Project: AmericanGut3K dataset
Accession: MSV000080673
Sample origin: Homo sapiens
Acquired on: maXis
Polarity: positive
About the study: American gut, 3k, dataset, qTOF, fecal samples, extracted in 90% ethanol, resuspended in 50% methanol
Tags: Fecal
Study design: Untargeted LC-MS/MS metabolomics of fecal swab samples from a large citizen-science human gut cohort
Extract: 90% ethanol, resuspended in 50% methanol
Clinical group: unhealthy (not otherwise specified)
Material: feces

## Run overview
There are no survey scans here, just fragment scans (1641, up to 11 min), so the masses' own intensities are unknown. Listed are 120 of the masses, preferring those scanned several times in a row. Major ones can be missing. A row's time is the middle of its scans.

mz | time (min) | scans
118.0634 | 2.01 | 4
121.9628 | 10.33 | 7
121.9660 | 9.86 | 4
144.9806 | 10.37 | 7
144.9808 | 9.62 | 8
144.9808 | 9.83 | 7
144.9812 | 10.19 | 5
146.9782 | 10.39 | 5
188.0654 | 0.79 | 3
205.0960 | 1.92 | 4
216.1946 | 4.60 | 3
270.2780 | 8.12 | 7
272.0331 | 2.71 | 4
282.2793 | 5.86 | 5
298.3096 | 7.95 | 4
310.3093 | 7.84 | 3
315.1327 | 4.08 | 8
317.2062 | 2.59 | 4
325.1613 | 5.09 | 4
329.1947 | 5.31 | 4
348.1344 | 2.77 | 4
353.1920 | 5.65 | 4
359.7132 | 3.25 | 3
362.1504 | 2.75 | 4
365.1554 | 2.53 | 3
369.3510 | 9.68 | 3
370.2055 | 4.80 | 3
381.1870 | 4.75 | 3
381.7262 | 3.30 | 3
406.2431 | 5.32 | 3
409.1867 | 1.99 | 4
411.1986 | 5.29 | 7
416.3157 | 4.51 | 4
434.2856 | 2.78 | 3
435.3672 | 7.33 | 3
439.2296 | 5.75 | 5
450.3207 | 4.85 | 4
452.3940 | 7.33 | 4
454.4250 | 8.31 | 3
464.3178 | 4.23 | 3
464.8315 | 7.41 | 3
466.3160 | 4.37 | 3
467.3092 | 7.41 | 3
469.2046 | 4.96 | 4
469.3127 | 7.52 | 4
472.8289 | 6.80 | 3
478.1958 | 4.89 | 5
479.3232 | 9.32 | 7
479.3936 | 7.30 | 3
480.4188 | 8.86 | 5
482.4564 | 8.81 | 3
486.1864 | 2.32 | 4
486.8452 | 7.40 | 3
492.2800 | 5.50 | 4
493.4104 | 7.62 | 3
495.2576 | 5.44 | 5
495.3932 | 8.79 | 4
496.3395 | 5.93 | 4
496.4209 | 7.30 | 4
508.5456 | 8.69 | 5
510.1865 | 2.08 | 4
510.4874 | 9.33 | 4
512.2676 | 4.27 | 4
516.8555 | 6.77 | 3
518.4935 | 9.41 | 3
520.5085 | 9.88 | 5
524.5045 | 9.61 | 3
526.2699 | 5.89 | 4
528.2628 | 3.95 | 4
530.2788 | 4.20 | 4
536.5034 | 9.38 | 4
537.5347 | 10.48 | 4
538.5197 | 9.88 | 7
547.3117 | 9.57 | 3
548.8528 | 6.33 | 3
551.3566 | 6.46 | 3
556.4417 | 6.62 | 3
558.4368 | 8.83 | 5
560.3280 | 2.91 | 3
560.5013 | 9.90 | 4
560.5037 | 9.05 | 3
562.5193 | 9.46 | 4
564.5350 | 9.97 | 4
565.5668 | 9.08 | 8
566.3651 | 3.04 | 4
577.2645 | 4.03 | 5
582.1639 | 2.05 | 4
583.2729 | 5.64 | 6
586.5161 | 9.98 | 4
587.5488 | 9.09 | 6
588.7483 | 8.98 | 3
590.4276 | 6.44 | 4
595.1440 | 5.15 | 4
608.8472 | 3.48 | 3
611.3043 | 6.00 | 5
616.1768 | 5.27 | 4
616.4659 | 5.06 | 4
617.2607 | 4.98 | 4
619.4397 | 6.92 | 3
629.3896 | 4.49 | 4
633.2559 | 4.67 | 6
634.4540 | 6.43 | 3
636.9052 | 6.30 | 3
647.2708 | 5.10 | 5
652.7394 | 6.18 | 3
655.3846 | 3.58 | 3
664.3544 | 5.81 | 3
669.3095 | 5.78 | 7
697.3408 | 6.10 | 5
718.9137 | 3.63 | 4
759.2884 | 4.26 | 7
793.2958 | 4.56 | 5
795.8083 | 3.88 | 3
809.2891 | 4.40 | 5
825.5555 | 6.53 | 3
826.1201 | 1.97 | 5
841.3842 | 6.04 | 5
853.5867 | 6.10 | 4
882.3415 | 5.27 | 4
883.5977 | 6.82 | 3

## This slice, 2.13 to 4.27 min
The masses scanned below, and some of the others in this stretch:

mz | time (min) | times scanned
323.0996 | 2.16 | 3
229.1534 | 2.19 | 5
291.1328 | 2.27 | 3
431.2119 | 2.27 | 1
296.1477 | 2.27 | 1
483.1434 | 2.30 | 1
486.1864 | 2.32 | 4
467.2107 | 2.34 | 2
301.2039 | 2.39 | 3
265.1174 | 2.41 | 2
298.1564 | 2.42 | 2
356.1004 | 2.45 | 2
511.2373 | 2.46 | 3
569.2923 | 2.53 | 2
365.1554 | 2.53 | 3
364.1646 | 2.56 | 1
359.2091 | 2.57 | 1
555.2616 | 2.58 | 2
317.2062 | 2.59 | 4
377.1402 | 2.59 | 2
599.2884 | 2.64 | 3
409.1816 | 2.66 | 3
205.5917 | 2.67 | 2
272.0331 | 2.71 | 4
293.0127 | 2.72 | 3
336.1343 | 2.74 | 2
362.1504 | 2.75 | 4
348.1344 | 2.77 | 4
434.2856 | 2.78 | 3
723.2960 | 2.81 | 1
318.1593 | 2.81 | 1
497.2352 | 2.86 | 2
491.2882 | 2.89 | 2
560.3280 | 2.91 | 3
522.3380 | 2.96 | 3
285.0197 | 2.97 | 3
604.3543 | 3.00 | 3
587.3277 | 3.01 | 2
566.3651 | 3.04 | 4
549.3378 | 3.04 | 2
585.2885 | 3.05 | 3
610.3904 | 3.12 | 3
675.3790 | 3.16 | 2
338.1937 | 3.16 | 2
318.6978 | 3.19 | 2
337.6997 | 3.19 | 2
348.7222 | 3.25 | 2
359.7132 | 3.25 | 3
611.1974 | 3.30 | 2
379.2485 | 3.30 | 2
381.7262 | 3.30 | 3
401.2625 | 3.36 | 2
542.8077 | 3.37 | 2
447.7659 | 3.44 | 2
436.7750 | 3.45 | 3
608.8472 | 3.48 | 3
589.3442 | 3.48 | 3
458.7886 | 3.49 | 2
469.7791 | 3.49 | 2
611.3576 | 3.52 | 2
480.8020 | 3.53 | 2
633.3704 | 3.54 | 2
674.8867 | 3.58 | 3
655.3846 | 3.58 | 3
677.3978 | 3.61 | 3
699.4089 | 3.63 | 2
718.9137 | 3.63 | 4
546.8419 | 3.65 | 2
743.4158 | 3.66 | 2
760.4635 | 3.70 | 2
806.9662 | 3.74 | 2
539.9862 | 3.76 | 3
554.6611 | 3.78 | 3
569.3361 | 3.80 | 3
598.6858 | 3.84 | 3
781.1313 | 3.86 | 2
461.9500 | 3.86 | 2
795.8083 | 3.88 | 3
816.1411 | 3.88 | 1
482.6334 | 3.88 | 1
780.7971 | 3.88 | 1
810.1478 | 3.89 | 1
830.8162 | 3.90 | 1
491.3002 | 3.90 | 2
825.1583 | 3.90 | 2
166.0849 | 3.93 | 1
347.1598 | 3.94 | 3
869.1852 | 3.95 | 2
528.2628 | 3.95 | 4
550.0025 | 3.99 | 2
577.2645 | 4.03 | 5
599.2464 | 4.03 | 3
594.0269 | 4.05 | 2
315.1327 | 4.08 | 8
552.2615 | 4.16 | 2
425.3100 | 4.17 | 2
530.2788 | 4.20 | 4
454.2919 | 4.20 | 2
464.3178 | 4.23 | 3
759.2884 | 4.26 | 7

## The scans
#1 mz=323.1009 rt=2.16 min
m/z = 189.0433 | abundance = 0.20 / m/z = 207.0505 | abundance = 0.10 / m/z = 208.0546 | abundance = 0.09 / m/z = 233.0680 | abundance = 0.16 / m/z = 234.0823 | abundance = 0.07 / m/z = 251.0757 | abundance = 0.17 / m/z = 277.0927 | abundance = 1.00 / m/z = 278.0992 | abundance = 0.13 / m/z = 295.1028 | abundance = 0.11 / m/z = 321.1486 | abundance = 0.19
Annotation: Best ion formula, uncertain: C18H15N2O4+. This scan alone may not settle the call. Confidence 0.79.
Peak formulas, by exact mass:
- 295.1028 C17H15N2O3+
- 277.0927 C17H13N2O2+
- 233.0680 C15H9N2O+

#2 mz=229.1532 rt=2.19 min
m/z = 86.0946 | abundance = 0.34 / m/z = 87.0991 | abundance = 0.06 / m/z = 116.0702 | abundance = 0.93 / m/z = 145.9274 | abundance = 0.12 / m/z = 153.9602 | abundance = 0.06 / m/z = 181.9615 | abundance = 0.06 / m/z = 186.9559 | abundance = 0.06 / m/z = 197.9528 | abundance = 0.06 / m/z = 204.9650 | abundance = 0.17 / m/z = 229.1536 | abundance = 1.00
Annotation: Ion C11H21N2O3+, likely [M+H]+ of C11H20N2O3; structure open. Confidence 0.93. Class: Carboxylic acids and derivatives. This scan alone may not settle the call.
Peak formulas, by exact mass:
- 229.1536 C11H21N2O3+ precursor
- 116.0702 C5H10NO2+
- 86.0946 C5H12N+
Structure candidates for C11H20N2O3 [M+H]+, most likely first:
- H-Ile-Pro-OH, CCC(C)C(N)C(=O)N1CCCC1C(=O)O: 0.17
- Leucylproline, CC(C)CC(N)C(=O)N1CCCC1C(=O)O: 0.13
- something else: 0.70

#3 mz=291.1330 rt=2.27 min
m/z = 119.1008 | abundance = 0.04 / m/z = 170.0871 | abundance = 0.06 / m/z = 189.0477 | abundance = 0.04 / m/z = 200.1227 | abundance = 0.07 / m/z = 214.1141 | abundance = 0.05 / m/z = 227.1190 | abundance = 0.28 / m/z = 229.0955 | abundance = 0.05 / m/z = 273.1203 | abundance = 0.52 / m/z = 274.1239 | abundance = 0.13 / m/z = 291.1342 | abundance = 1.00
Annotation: Best ion formula, uncertain: C15H19N2O4+.

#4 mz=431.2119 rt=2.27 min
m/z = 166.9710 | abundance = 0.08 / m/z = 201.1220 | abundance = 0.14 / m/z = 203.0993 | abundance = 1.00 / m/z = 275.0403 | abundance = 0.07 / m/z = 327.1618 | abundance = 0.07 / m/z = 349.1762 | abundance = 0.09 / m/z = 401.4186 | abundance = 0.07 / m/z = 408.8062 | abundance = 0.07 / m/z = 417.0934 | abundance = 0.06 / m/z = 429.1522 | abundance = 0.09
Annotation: Ion C18H31N4O8+, likely [M+H]+ of C18H30N4O8; structure open. This scan alone may not settle the call. Confidence 0.89.
Peak formulas, by exact mass:
- 327.1618 C14H23N4O5+
- 203.0993 C8H15N2O4+
- 201.1220 C9H17N2O3+

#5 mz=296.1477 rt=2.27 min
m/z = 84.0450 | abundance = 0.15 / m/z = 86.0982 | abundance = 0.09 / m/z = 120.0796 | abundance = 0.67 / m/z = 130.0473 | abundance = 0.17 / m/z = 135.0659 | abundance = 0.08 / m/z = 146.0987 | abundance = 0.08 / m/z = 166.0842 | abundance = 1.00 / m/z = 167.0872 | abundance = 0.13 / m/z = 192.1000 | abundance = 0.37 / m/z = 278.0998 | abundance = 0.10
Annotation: Ion C15H22NO5+, likely [M+H]+ of C15H21NO5; structure open. Confidence 0.75. Class: Carboxylic acids and derivatives.
Peak formulas, by exact mass:
- 192.1000 C11H14NO2+
- 166.0842 C9H12NO2+
- 135.0659 C5H11O4+
- 130.0473 C5H8NO3+
- 120.0796 C8H10N+
- 84.0450 C4H6NO+

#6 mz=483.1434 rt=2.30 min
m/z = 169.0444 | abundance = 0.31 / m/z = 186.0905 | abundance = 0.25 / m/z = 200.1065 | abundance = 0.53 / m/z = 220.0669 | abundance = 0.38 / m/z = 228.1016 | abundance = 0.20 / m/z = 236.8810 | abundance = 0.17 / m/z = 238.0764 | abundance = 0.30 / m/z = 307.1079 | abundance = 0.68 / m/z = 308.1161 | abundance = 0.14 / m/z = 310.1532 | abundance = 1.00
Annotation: Tentatively O=C(O)C1OC(OC(Cn2cncn2)(Cn2cncn2)c2ccc(F)cc2F)C(O)C(O)C1O or a related isomer (C19H20F2N6O7, [M+H]+). This scan alone may not settle the call. Confidence 0.60.

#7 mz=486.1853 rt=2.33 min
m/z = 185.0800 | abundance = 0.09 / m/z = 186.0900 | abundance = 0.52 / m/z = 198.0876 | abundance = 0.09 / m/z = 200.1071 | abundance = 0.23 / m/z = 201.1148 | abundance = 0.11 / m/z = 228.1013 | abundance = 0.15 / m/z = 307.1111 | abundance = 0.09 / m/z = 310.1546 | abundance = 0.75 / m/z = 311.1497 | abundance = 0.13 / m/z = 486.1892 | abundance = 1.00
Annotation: Tentatively Cc1nccn1CC1CCc2c(c3cccc(OC4OC(C(=O)O)C(O)C(O)C4O)c3n2C)C1=O or a related isomer (C24H27N3O8, [M+H]+). Confidence 0.55.
Peak formulas, by exact mass:
- 486.1892 C24H28N3O8+ precursor
- 310.1546 C18H20N3O2+
- 228.1013 C14H14NO2+
- 200.1071 C13H14NO+
- 186.0900 C12H12NO+
- 185.0800 C9H13O4+

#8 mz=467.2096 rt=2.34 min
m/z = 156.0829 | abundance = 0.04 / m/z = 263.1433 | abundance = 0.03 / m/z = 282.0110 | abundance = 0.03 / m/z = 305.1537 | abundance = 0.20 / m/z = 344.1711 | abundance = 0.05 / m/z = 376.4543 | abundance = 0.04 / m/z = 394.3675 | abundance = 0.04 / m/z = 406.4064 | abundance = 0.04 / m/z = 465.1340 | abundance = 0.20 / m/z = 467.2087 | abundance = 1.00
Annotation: Best ion formula, uncertain: C18H36NaO12+. This scan alone may not settle the call.

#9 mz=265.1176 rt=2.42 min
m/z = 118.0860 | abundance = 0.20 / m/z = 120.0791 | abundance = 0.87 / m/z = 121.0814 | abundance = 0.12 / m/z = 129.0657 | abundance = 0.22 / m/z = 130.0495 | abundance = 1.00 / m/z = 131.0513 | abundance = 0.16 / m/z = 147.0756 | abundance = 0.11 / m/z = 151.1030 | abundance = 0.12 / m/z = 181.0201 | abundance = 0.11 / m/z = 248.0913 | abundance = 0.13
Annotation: Likely Phenylacetylglutamine, NC(=O)CCC(NC(=O)Cc1ccccc1)C(=O)O (C13H16N2O4, [M+H]+). Confidence 0.77.
Peak formulas, by exact mass:
- 248.0913 C13H14NO4+
- 147.0756 C5H11N2O3+ (*NC(CCC(N)=O)C(=O)O)
- 130.0495 C5H8NO3+ (*C(CCC(N)=O)C(=O)O)
- 129.0657 C5H9N2O2+
- 120.0791 C8H10N+
- 118.0860 C5H12NO2+
Structure candidates for C13H16N2O4 [M+H]+, most likely first:
- Phenylacetylglutamine, NC(=O)CCC(NC(=O)Cc1ccccc1)C(=O)O: 0.77
- something else: 0.23

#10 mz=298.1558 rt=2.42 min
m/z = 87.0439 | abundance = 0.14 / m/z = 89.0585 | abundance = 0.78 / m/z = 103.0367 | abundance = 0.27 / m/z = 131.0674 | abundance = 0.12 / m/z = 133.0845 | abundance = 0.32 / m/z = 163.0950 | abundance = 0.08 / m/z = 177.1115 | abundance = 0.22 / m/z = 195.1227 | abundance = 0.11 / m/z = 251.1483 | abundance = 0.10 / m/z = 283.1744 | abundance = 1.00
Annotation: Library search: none. No formula scored well. By mass alone: 103.0367 C4H7O3+, 89.0585 C4H9O2+, 87.0439 C4H7O2+.

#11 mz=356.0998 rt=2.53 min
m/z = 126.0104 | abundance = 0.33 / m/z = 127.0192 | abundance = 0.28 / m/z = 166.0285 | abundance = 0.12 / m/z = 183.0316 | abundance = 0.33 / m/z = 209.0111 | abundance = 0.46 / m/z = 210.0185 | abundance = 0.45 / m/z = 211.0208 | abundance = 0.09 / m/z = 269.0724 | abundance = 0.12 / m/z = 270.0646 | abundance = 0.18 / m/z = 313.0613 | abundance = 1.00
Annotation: [M+H]+ of C13H17N5O5S; best candidate, uncertain: CC1NC(=O)C1NC(=O)C(=NOC(C)(C)C(=O)O)c1csc(N)n1. Confidence 0.65. Class: Lactams.
Peak formulas, by exact mass:
- 313.0613 C11H13N4O5S+
- 270.0646 C9H12N5O3S+
- 209.0111 C7H5N4O2S+
- 127.0192 C6H7OS+
- 126.0104 C4H4N3S+
Structure candidates for C13H17N5O5S [M+H]+, most likely first:
- CC1NC(=O)C1NC(=O)C(=NOC(C)(C)C(=O)O)c1csc(N)n1: 0.65
- something else: 0.35

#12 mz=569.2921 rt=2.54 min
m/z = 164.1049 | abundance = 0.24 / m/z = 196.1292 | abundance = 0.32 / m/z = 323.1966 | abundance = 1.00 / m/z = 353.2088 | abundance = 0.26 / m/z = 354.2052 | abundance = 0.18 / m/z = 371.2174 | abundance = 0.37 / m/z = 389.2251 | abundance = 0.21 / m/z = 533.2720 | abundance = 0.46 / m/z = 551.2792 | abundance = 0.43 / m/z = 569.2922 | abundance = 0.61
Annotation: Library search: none. No formula scored well. Losses from the precursor: H2O to 551.2792, 2 H2O to 533.2720, C6H12O6 to 389.2251.

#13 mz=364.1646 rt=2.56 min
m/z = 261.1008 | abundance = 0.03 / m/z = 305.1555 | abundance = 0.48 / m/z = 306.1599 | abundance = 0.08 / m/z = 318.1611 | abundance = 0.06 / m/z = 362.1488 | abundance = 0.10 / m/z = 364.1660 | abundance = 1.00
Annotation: Best ion formula, uncertain: C21H22N3O3+.

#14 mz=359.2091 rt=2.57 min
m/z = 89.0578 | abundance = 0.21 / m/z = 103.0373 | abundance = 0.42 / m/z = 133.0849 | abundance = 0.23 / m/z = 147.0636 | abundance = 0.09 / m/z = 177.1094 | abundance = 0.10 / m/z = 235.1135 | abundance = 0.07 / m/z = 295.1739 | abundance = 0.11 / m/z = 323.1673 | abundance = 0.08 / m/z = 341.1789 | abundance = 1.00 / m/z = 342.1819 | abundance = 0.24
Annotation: Probably not a sample metabolite as such: magnesium adduct ion, MgC17H35O4S+. Confidence 0.81.

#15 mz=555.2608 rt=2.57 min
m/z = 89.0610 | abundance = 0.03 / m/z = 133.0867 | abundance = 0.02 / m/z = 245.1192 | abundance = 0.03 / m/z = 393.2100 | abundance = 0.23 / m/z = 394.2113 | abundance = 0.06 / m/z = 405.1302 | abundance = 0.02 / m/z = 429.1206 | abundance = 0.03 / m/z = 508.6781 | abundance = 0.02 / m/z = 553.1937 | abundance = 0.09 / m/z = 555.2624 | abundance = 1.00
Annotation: Ion C22H44NaO14+, likely [M+Na]+ of C22H44O14; structure open. This ion alone may not settle the call. Confidence 0.70.
Peak formulas, by exact mass:
- 555.2624 C22H44NaO14+ precursor
- 429.1206 C13H26NaO14+
- 133.0867 C6H13O3+

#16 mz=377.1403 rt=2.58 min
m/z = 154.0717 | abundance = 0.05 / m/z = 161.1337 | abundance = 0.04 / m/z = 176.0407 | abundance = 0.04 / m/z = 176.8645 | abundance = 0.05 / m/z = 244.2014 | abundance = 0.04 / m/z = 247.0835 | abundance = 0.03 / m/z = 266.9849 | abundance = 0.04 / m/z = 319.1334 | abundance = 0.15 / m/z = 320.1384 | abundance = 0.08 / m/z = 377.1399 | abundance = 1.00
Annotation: Best ion formula, uncertain: C17H21N4O6+. This scan alone may not settle the call.

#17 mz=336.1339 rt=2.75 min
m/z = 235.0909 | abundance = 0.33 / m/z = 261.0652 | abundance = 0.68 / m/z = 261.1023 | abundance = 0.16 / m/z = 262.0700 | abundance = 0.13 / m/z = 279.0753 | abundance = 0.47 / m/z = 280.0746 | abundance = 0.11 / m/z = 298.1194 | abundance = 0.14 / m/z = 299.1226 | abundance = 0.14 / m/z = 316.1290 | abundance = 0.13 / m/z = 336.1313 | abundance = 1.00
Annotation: [M+H]+ of C16H18FN3O4; best candidate, uncertain: CNCCNc1c(F)cc2c(=O)c(C(=O)O)cn3c2c1OCC3C. This scan alone may not settle the call. Confidence 0.66.
Peak formulas, by exact mass:
- 336.1313 C16H19FN3O4+ precursor
- 316.1290 C16H18N3O4+
- 279.0753 C13H12FN2O4+
- 261.1023 C14H14FN2O2+
- 261.0652 C13H10FN2O3+
Structure candidates for C16H18FN3O4 [M+H]+, most likely first:
- CNCCNc1c(F)cc2c(=O)c(C(=O)O)cn3c2c1OCC3C: 0.66
- something else: 0.34

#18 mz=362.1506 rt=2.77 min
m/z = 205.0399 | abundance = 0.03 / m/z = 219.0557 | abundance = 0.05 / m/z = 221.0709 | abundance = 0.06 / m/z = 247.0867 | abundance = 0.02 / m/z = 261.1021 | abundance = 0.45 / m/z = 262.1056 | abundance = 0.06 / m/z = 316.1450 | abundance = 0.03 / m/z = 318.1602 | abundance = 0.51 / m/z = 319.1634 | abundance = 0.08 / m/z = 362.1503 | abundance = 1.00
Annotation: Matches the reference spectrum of Levofloxacin. Formula C18H20FN3O4, ion [M+H]+, structure CC1COc2c(N3CCN(C)CC3)c(F)cc3c(=O)c(C(=O)O)cn1c23.
Peak formulas, by exact mass:
- 362.1503 C18H21FN3O4+ precursor
- 318.1602 C17H21FN3O2+
- 316.1450 C17H19FN3O2+
- 221.0709 C11H10FN2O2+
- 219.0557 C11H8FN2O2+
- 205.0399 C10H6FN2O2+

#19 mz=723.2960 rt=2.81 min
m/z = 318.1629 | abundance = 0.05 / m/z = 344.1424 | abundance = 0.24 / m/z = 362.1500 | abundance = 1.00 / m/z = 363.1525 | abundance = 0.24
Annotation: Elutes with scan 18, and together they fit one molecule, C18H20FN3O4, as [M+H]+ there and [2M+H]+ here. That would make the ion C36H41F2N6O8+.

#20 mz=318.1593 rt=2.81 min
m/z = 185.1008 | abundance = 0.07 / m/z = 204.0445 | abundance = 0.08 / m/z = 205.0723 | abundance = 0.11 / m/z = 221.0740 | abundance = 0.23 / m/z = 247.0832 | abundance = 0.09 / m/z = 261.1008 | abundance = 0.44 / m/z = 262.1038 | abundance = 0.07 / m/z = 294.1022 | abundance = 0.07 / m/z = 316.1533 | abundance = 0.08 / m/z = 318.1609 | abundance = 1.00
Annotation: Best ion formula, uncertain: C17H21FN3O2+. Confidence 0.58.
Peak formulas, by exact mass:
- 318.1609 C17H21FN3O2+ precursor
- 261.1008 C14H14FN2O2+
- 247.0832 C13H12FN2O2+
- 221.0740 C16H10F+
- 205.0723 C14H9N2+
- 204.0445 C11H7FNO2+
Structure candidates for C17H20FN3O2 [M+H]+, most likely first:
- CC1COc2c(N3CCN(C)CC3)c(F)cc3c(=O)ccn1c23: 0.35
- CC1CN(c2c(F)cc3c(=O)ccn(C4CC4)c3c2O)CCN1 (in silico): 0.03
- something else: 0.62

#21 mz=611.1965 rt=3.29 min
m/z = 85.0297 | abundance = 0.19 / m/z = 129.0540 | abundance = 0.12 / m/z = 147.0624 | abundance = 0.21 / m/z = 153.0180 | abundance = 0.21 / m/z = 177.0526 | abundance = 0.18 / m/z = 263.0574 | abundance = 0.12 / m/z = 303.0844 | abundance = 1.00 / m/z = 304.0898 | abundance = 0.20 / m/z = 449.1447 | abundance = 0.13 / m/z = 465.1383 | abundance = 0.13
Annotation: [M+H]+ of C28H34O15: Neohesperidin, COc1ccc(C2CC(=O)c3c(O)cc(OC4OC(CO)C(O)C(O)C4OC4OC(C)C(O)C(O)C4O)cc3O2)cc1O, or an isomer much like it. Confidence 0.94.
Peak formulas, by exact mass:
- 465.1383 C22H25O11+
- 303.0844 C16H15O6+
- 263.0574 C6H15O11+
- 177.0526 C10H9O3+
- 153.0180 C7H5O4+
- 147.0624 C6H11O4+
- 129.0540 C6H9O3+

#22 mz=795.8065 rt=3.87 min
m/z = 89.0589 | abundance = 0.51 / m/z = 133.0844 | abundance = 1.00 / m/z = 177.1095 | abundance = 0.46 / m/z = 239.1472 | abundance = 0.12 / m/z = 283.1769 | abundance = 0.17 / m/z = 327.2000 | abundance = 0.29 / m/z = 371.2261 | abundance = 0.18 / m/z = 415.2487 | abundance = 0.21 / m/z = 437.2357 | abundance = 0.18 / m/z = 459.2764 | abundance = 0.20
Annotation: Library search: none. No formula scored well. By mass alone: 89.0589 C4H9O2+.

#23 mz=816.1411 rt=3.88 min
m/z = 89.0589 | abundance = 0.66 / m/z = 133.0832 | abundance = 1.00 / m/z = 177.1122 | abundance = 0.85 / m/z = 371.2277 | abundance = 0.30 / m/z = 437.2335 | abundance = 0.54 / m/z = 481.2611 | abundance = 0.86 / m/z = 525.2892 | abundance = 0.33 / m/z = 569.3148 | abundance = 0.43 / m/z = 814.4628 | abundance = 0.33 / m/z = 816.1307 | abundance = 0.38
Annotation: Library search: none. No formula scored well. By mass alone: 89.0589 C4H9O2+.

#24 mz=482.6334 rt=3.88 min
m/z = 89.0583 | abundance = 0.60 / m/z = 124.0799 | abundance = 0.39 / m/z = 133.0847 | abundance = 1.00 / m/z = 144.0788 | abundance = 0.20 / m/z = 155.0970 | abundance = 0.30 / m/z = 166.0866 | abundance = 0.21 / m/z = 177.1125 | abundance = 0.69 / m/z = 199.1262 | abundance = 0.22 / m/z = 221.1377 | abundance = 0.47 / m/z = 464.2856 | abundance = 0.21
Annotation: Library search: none. No formula scored well. By mass alone: 89.0583 C4H9O2+.

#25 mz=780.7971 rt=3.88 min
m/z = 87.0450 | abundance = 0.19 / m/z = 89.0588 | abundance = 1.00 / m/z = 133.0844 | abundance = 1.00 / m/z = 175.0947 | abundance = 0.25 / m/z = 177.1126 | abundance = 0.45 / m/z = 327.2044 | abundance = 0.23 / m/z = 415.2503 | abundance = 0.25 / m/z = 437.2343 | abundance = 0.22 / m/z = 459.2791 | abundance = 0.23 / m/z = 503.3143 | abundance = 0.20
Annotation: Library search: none. No formula scored well. By mass alone: 89.0588 C4H9O2+, 87.0450 C4H7O2+.

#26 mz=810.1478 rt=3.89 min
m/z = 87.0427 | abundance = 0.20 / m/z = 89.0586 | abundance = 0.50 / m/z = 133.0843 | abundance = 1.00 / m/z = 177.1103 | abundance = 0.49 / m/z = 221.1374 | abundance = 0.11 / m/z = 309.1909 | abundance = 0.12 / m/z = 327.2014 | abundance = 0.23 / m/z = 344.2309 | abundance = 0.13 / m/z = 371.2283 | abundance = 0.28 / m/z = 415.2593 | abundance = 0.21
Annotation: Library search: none. No formula scored well. By mass alone: 89.0586 C4H9O2+, 87.0427 C4H7O2+.

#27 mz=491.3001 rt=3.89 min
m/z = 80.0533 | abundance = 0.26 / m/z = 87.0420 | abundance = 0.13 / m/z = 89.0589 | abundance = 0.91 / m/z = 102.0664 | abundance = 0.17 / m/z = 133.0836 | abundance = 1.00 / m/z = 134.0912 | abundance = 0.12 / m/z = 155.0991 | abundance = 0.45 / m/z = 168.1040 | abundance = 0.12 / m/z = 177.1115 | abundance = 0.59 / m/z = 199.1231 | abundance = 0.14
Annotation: Best ion formula, uncertain: C28H43O7+. This scan alone may not settle the call. Confidence 0.77.
Peak formulas, by exact mass:
- 87.0420 C4H7O2+

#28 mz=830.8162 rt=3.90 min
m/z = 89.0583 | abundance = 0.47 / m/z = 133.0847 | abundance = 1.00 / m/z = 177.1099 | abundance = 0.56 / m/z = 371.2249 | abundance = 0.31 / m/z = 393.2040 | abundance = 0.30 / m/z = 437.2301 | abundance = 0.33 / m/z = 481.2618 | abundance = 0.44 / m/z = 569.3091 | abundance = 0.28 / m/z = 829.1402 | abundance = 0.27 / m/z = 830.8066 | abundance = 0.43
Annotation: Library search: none. No formula scored well. By mass alone: 89.0583 C4H9O2+.

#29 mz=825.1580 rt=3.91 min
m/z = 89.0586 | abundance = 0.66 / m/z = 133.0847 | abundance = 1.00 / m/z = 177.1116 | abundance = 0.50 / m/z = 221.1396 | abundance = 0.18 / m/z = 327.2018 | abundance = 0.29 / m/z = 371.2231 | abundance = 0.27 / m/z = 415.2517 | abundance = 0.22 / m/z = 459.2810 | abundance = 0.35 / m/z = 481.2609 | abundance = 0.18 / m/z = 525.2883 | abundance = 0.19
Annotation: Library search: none. No formula scored well. By mass alone: 89.0586 C4H9O2+.

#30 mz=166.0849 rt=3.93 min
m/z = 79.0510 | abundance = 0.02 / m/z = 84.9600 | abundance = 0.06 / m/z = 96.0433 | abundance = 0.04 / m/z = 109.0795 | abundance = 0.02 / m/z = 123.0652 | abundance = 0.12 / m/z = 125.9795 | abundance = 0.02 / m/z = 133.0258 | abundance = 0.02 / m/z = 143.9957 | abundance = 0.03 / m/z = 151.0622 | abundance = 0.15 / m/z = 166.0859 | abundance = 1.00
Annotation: Ion C9H12NO2+, likely [M+H]+ of C9H11NO2; structure open. Confidence 0.90.
Peak formulas, by exact mass:
- 166.0859 C9H12NO2+ precursor
- 96.0433 C5H6NO+
Structure candidates for C9H11NO2 [M+H]+, most likely first:
- 4-(Dimethylamino)benzoic acid, CN(C)c1ccc(C(=O)O)cc1: 0.28
- 1-(5-methoxy-6-methyl-3-pyridinyl)ethanone, COc1cc(C(C)=O)cnc1C: 0.05
- something else: 0.67

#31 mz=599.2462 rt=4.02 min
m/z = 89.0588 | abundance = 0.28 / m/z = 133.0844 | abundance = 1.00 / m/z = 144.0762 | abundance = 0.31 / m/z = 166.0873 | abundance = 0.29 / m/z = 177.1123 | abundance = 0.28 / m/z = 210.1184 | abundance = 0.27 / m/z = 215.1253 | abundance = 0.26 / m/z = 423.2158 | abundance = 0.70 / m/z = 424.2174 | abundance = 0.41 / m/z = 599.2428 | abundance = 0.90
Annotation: Ion C30H40NaO11+, likely [M+Na]+ of C30H40O11; structure open. This ion alone may not settle the call. Confidence 0.78.
Peak formulas, by exact mass:
- 599.2428 C30H40NaO11+ precursor
- 133.0844 C6H13O3+
- 89.0588 C4H9O2+

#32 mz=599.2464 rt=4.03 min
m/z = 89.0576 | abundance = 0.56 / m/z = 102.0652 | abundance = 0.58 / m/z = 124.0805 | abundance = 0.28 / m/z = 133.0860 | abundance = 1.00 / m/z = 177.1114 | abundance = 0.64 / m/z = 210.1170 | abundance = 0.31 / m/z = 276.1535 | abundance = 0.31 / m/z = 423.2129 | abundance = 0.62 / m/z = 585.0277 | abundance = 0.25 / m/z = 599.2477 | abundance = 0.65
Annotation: Ion C30H40NaO11+, likely [M+Na]+ of C30H40O11; structure open. This ion alone may not settle the call. Confidence 0.81.
Peak formulas, by exact mass:
- 599.2477 C30H40NaO11+ precursor
- 133.0860 C6H13O3+
- 89.0576 C4H9O2+

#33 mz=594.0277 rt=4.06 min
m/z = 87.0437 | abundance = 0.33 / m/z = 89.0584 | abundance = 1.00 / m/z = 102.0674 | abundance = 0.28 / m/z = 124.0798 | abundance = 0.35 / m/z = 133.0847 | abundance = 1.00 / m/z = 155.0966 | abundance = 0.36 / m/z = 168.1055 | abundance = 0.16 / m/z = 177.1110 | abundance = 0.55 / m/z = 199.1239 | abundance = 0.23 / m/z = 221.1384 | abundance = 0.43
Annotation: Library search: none. No formula scored well. By mass alone: 89.0584 C4H9O2+, 87.0437 C4H7O2+.

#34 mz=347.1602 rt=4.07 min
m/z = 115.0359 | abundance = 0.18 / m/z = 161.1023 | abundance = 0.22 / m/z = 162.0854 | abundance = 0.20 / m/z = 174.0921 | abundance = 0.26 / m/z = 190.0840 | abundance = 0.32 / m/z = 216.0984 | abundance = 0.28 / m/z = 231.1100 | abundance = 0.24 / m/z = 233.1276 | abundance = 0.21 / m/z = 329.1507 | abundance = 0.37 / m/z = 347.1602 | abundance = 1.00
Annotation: Ion C18H23N2O5+, likely [M+H]+ of C18H22N2O5; structure open. This scan alone may not settle the call. Confidence 0.79.
Peak formulas, by exact mass:
- 347.1602 C18H23N2O5+ precursor
- 329.1507 C18H21N2O4+
- 233.1276 C13H17N2O2+
- 231.1100 C13H15N2O2+
- 216.0984 C13H14NO2+
- 190.0840 C11H12NO2+

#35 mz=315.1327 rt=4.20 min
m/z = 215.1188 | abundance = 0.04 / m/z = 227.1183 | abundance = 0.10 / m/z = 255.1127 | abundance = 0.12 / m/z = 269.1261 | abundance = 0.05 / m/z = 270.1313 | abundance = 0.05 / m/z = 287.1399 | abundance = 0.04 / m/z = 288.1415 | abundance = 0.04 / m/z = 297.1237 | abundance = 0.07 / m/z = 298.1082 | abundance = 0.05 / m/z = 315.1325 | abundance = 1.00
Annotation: Ion C17H19N2O4+, likely [M+H]+ of C17H18N2O4; structure open. Confidence 0.80.
Peak formulas, by exact mass:
- 315.1325 C17H19N2O4+ precursor
- 298.1082 C17H16NO4+
- 297.1237 C17H17N2O3+
- 287.1399 C16H19N2O3+
- 269.1261 C16H17N2O2+
- 255.1127 C15H15N2O2+
- 227.1183 C14H15N2O+

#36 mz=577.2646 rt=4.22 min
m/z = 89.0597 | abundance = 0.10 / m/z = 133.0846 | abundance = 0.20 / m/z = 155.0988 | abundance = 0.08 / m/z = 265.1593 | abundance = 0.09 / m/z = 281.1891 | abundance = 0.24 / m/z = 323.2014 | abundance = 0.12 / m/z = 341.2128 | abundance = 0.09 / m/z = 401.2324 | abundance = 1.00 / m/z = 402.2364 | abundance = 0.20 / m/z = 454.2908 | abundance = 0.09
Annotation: This mass peaks at the same time as that of scan 31, and together they fit one molecule, C30H40O11, as [M+Na]+ there and [M+H]+ here. The ion is then C30H41O11+.

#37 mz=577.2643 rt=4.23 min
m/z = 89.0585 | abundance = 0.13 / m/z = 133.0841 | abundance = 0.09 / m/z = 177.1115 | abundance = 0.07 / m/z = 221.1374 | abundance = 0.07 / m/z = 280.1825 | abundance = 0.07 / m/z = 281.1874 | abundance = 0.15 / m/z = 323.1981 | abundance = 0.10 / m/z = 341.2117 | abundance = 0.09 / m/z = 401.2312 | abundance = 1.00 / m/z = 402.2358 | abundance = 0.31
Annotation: This mass peaks at the same time as that of scan 31, and together they fit one molecule, C30H40O11, as [M+Na]+ there and [M+H]+ here. That would make the ion C30H41O11+.
Peak formulas, by exact mass:
- 401.2312 C24H33O5+
- 323.1981 C22H27O2+
- 281.1874 C20H25O+
- 221.1374 C10H21O5+
- 133.0841 C6H13O3+
- 89.0585 C4H9O2+

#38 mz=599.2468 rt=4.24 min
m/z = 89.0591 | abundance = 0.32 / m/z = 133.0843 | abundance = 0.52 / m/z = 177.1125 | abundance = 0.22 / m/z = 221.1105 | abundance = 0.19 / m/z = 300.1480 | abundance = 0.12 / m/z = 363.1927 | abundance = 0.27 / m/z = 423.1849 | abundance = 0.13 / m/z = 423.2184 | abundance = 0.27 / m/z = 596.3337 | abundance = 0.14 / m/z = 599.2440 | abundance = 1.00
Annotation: Best ion formula, uncertain: C30H40NaO11+. This ion alone may not settle the call. Confidence 0.90.
Peak formulas, by exact mass:
- 599.2440 C30H40NaO11+ precursor
- 133.0843 C6H13O3+
- 89.0591 C4H9O2+

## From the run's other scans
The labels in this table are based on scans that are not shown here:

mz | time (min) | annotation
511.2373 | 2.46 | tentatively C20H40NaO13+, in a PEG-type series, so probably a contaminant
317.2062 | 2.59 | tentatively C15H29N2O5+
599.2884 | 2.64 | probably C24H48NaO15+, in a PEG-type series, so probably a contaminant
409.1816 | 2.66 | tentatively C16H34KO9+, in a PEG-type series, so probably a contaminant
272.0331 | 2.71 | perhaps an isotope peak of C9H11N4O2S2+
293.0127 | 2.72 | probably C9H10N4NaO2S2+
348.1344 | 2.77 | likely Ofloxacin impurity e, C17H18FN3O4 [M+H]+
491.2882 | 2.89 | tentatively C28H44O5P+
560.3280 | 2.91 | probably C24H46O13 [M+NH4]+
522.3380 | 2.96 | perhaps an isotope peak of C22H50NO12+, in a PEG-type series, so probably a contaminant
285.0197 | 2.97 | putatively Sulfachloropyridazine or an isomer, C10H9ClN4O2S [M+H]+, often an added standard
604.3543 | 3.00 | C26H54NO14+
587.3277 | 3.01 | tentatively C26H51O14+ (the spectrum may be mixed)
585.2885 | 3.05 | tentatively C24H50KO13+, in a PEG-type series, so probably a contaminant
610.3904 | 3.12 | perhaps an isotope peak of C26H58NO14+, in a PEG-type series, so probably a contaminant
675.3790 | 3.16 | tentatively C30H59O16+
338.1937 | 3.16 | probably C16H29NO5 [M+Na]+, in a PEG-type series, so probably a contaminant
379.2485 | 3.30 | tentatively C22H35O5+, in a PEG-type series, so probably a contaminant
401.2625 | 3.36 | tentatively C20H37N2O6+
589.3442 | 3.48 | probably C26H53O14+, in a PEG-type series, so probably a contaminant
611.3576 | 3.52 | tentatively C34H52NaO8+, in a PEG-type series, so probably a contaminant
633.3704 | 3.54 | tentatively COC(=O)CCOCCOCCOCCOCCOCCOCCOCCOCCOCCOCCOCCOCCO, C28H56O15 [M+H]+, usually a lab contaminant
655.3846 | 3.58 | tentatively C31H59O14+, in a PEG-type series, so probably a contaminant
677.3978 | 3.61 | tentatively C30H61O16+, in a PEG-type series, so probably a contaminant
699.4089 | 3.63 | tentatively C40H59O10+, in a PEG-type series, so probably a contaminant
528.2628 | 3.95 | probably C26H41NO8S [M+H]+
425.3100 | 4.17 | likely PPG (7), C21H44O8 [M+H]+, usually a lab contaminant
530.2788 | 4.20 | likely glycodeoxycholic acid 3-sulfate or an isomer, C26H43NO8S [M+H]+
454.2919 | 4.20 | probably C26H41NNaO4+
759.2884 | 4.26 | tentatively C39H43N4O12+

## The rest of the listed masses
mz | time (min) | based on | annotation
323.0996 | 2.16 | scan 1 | tentatively C18H15N2O4+
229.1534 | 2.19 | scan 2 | probably C11H20N2O3 [M+H]+
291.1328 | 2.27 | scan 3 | tentatively C15H19N2O4+
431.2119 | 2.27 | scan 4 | probably C18H30N4O8 [M+H]+
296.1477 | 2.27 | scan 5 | probably C15H21NO5 [M+H]+
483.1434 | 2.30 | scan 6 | tentatively O=C(O)C1OC(OC(Cn2cncn2)(Cn2cncn2)c2ccc(F)cc2F)C(O)C(O)C1O or an isomer, C19H20F2N6O7 [M+H]+
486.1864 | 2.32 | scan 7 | tentatively Cc1nccn1CC1CCc2c(c3cccc(OC4OC(C(=O)O)C(O)C(O)C4O)c3n2C)C1=O or an isomer, C24H27N3O8 [M+H]+
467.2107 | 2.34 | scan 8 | tentatively C18H36NaO12+, in a PEG-type series, so probably a contaminant
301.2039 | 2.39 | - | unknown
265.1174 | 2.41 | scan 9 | likely Phenylacetylglutamine, C13H16N2O4 [M+H]+
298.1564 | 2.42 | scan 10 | unknown
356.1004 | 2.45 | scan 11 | tentatively CC1NC(=O)C1NC(=O)C(=NOC(C)(C)C(=O)O)c1csc(N)n1, C13H17N5O5S [M+H]+
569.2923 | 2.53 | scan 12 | unknown
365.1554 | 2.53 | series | probably an ethoxylated polymer, one of a series 44.026 Da apart in neutral mass
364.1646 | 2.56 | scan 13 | tentatively C21H22N3O3+
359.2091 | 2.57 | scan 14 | probably a magnesium adduct ion
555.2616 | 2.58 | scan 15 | probably C22H44O14 [M+Na]+, in a PEG-type series, so probably a contaminant
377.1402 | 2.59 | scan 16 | tentatively C17H21N4O6+
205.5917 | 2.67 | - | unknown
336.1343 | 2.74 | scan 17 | tentatively CNCCNc1c(F)cc2c(=O)c(C(=O)O)cn3c2c1OCC3C, C16H18FN3O4 [M+H]+
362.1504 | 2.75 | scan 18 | putatively Levofloxacin, C18H20FN3O4 [M+H]+
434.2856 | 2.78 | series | probably an ethoxylated polymer, one of a series 44.026 Da apart in neutral mass
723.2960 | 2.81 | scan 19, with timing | probably [2M+H]+ of the molecule that gives 362.1504 (putatively Levofloxacin)
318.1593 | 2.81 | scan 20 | tentatively C17H21FN3O2+
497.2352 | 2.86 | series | probably an ethoxylated polymer, one of a series 44.026 Da apart in neutral mass
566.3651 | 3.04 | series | probably an ethoxylated polymer, one of a series 44.026 Da apart in neutral mass
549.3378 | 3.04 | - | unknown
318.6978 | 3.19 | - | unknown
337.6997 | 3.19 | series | probably an ethoxylated polymer, one of a series 44.026 Da apart in neutral mass
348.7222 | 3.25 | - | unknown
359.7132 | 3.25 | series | probably an ethoxylated polymer, one of a series 44.026 Da apart in neutral mass
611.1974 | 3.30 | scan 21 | Neohesperidin or an isomer, C28H34O15 [M+H]+
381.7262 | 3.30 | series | probably an ethoxylated polymer, one of a series 44.026 Da apart in neutral mass
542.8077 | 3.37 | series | probably an ethoxylated polymer, one of a series 44.026 Da apart in neutral mass
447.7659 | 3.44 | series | probably an ethoxylated polymer, one of a series 44.026 Da apart in neutral mass
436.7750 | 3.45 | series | probably an ethoxylated polymer, one of a series 44.026 Da apart in neutral mass
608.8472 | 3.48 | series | probably an ethoxylated polymer, one of a series 44.026 Da apart in neutral mass
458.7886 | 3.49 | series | probably an ethoxylated polymer, one of a series 44.026 Da apart in neutral mass
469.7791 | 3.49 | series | probably an ethoxylated polymer, one of a series 44.026 Da apart in neutral mass
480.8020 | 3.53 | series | probably an ethoxylated polymer, one of a series 44.026 Da apart in neutral mass
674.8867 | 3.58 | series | probably an ethoxylated polymer, one of a series 44.026 Da apart in neutral mass
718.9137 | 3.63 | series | probably an ethoxylated polymer, one of a series 44.026 Da apart in neutral mass
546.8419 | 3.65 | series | probably an ethoxylated polymer, one of a series 44.026 Da apart in neutral mass
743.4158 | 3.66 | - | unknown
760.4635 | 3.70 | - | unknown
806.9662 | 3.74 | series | probably an ethoxylated polymer, one of a series 44.026 Da apart in neutral mass
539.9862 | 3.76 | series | probably an ethoxylated polymer, one of a series 44.026 Da apart in neutral mass
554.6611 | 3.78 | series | probably an ethoxylated polymer, one of a series 44.026 Da apart in neutral mass
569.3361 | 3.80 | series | probably an ethoxylated polymer, one of a series 44.026 Da apart in neutral mass
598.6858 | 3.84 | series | probably an ethoxylated polymer, one of a series 44.026 Da apart in neutral mass
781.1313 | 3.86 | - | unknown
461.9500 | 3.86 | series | probably an ethoxylated polymer, one of a series 44.026 Da apart in neutral mass
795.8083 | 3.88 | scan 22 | unknown
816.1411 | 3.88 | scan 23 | unknown
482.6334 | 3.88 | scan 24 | unknown
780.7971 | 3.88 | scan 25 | unknown
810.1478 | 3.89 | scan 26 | unknown
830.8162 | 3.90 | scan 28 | unknown
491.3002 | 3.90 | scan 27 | tentatively C28H43O7+, in a PEG-type series, so probably a contaminant
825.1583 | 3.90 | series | probably an ethoxylated polymer, one of a series 44.026 Da apart in neutral mass
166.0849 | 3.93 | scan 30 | probably C9H11NO2 [M+H]+
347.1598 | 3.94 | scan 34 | probably C18H22N2O5 [M+H]+
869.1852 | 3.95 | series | probably an ethoxylated polymer, one of a series 44.026 Da apart in neutral mass
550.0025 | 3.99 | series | probably an ethoxylated polymer, one of a series 44.026 Da apart in neutral mass
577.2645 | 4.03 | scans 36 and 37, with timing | probably [M+H]+ of the molecule that gives 599.2464 (C30H40O11)
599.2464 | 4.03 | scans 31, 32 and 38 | probably C30H40O11 [M+Na]+
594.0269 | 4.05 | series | probably an ethoxylated polymer, one of a series 44.026 Da apart in neutral mass
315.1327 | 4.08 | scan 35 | probably C17H18N2O4 [M+H]+
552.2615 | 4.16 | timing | probably [M+Na]+ of the molecule that gives 530.2788 (likely glycodeoxycholic acid 3-sulfate or an isomer)
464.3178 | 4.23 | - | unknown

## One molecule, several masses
- At 2.75 min, 2 masses probably come from one molecule, putatively Levofloxacin (C18H20FN3O4): 362.1504 [M+H]+ and 723.2960 [2M+H]+.
- At 4.03 min, 2 masses probably come from one molecule, C30H40O11: 599.2464 [M+Na]+ and 577.2645 [M+H]+.
- At 4.20 min, 2 masses probably come from one molecule, likely glycodeoxycholic acid 3-sulfate or an isomer (C26H43NO8S): 530.2788 [M+H]+ and 552.2615 [M+Na]+.